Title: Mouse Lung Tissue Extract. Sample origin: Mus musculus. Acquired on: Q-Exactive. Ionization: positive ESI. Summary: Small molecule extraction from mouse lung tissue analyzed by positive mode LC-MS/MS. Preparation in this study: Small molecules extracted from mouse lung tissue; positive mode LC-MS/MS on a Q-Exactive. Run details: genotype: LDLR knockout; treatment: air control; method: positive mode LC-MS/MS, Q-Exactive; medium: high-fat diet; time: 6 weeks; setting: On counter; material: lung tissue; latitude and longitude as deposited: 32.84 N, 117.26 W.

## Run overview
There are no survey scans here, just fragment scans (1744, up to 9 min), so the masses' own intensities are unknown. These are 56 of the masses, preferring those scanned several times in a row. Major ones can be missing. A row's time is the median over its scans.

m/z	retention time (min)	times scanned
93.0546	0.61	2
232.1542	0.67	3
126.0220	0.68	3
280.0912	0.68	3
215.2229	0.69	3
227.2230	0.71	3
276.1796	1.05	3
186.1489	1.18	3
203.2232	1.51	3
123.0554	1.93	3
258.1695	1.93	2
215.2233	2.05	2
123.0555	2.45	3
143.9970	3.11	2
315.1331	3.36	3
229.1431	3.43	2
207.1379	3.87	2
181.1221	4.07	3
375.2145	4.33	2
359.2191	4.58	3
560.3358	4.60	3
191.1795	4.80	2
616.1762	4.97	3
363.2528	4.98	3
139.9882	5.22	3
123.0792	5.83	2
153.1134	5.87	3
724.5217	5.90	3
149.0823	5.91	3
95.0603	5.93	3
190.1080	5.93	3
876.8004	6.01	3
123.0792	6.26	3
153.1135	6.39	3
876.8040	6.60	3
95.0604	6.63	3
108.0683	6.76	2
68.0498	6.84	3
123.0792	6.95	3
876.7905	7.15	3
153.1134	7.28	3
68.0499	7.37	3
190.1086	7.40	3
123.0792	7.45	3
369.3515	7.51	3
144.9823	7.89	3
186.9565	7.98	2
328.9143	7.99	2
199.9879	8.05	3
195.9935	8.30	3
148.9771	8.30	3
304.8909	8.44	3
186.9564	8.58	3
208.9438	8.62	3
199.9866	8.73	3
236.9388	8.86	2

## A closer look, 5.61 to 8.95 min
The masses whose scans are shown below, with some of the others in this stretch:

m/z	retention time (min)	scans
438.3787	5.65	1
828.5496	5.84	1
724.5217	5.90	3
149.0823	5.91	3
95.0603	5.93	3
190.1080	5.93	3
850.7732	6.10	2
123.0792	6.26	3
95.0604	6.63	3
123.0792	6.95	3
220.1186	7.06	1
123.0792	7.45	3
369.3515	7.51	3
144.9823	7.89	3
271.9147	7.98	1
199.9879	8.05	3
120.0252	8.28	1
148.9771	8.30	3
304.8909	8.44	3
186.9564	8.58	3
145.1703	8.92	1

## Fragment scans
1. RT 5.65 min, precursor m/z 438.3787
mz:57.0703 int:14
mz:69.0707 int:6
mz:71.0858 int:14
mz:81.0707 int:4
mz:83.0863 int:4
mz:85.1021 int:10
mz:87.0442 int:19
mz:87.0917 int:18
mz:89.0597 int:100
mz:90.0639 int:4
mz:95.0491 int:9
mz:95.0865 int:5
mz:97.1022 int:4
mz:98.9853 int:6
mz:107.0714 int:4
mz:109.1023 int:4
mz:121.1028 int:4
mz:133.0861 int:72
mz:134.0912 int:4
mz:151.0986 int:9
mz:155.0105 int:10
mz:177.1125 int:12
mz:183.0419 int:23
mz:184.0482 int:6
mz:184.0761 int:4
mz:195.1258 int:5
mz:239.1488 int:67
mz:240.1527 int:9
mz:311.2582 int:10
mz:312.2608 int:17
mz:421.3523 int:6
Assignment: Ion C23H52NO6+, likely [M+NH4]+ of C23H48O6; structure open.
Peaks:
- 421.3523 C23H49O6+ loss of NH3
- 239.1488 C10H23O6+
- 107.0714 C4H11O3+
- 97.1022 C7H13+
- 95.0865 C7H11+
- 95.0491 C6H7O+
- 87.0442 C4H7O2+
- 85.1021 C6H13+
- 83.0863 C6H11+
- 81.0707 C6H9+
- 71.0858 C5H11+
- 69.0707 C5H9+
- 57.0703 C4H9+
Ranked candidates for C23H48O6 [M+NH4]+:
- 2-[2-[2-[2-(2-tridecoxyethoxy)ethoxy]ethoxy]ethoxy]ethanol, CCCCCCCCCCCCCOCCOCCOCCOCCOCCO 13%
- CCCCCCCCCCCC(C)OCCOCCOCCOCCOCCO (in silico) 8%
- CCCCCCCC(CCCCC)OCCOCCOCCOCCOCCO 3%
- not listed 76%

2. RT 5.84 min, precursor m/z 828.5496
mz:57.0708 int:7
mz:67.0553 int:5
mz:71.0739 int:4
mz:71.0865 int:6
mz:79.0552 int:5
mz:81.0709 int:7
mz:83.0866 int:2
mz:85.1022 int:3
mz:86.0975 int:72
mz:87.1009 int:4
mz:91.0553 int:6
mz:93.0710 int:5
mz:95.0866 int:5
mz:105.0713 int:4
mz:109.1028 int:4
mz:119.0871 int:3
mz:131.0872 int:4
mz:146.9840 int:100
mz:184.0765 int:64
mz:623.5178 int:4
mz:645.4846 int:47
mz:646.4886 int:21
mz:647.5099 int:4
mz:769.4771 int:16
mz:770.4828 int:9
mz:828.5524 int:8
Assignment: Ion C46H80NNaO8P+, likely [M+Na]+ of C46H80NO8P; structure open.
Peaks:
- 828.5524 C46H80NNaO8P+ precursor
- 769.4771 C43H71NaO8P+ loss of C3H9N
- 184.0765 C12H10NO+
- 146.9840 C4H4O4P+
- 95.0866 C7H11+
- 93.0710 C7H9+
- 91.0553 C7H7+
- 86.0975 C5H12N+
- 81.0709 C6H9+
- 79.0552 C6H7+
- 71.0865 C5H11+
- 67.0553 C5H7+
- 57.0708 C4H9+

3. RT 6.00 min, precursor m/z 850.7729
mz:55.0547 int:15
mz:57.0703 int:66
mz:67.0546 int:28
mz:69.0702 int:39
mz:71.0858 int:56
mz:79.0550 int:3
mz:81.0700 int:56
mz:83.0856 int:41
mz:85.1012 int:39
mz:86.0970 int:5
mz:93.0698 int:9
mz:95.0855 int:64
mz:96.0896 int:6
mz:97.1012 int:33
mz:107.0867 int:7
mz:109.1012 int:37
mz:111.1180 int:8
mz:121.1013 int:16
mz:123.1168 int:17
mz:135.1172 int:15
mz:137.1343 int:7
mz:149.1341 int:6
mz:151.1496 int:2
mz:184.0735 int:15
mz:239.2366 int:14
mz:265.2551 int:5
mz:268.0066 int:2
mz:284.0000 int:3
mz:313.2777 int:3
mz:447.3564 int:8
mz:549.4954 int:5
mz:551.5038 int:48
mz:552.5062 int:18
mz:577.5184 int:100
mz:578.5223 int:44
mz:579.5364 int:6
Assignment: Tentative composition C53H102NO6+.

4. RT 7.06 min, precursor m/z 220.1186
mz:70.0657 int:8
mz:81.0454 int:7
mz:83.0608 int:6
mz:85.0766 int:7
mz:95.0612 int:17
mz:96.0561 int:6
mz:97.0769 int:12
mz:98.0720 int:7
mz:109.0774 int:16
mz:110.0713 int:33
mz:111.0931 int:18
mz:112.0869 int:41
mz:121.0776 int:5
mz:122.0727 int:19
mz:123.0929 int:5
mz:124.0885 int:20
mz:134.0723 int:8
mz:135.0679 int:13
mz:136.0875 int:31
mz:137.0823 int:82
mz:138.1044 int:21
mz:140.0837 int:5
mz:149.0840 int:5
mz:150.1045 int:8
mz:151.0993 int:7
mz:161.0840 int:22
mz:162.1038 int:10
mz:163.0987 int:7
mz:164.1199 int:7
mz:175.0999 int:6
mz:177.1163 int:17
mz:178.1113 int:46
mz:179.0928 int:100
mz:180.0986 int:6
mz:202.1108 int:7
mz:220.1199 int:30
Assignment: Tentative composition C10H14N5O+.
Peaks:
- 220.1199 C10H14N5O+ precursor
- 179.0928 C8H11N4O+ loss of C2H3N
- 163.0987 C8H11N4+ loss of C2H3NO
- 162.1038 C9H12N3+ loss of CH2N2O
- 137.0823 C6H9N4+ loss of C4H5NO
- 136.0875 C7H10N3+ loss of C3H4N2O
- 135.0679 C8H9NO+•
- 134.0723 C7H8N3+ loss of C3H6N2O
- 123.0929 C7H11N2+ loss of C3H3N3O
- 112.0869 C5H10N3+
- 110.0713 C5H8N3+
- 98.0720 C4H8N3+
- 97.0769 C5H9N2+
- 96.0561 C4H6N3+
- 95.0612 C5H7N2+
- 85.0766 C4H9N2+
- 83.0608 C4H7N2+
- 81.0454 C4H5N2+
- 70.0657 C4H8N+

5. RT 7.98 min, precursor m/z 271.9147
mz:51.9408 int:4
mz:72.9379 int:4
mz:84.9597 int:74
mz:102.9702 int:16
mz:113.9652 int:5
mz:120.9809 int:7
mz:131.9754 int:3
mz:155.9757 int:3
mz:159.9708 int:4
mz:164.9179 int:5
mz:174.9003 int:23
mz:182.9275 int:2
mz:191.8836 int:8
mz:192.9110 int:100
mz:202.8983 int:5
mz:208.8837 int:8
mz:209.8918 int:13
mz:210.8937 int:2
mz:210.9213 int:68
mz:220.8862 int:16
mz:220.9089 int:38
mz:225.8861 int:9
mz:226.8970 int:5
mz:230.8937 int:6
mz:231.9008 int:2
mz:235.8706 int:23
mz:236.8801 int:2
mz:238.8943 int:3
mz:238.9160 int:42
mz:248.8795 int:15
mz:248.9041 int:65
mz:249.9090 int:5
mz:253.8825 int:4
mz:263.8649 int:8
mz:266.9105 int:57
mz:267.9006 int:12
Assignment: Reads as inorganic or metal-containing ion.

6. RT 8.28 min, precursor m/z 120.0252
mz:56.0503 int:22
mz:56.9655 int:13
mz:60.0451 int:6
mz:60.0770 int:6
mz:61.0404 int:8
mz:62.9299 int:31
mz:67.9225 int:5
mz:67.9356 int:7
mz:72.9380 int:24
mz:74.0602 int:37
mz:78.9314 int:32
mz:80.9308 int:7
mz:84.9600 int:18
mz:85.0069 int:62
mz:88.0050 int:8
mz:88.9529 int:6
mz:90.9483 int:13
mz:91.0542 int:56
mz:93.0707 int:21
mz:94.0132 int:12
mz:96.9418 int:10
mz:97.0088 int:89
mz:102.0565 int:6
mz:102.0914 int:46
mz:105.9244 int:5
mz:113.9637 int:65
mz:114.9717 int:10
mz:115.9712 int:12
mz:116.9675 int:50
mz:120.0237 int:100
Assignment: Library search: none. No formula scored well. Fragments with one fitting formula: 60.0451 C2H6NO+.

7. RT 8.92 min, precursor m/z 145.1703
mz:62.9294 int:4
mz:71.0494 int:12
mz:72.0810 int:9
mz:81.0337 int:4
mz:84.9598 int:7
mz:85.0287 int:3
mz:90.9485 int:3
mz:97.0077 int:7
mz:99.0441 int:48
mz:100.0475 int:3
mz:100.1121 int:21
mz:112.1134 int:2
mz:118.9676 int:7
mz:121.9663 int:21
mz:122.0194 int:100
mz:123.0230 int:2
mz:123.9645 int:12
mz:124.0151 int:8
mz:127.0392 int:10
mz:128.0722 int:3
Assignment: Ion C8H21N2+, likely [M+H]+ of C8H20N2; structure open. Much of the strong signal is not assigned to this ion.

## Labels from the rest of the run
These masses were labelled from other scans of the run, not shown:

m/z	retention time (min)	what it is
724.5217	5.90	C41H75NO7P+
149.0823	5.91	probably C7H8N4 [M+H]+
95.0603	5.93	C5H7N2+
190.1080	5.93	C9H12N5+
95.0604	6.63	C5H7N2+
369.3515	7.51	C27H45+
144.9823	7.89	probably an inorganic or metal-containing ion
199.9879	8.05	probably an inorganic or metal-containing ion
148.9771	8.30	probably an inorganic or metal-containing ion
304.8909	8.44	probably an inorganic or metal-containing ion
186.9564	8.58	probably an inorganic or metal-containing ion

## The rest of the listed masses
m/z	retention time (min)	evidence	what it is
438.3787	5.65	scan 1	probably C23H48O6 [M+NH4]+
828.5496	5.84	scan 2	probably C46H80NO8P [M+Na]+
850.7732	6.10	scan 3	perhaps an isotope peak of C53H102NO6+
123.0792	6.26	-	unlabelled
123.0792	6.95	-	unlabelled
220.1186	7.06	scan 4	tentatively C10H14N5O+
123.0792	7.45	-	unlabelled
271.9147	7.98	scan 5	probably an inorganic or metal-containing ion
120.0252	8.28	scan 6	unlabelled
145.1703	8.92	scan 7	probably C8H20N2 [M+H]+ (the spectrum may be mixed)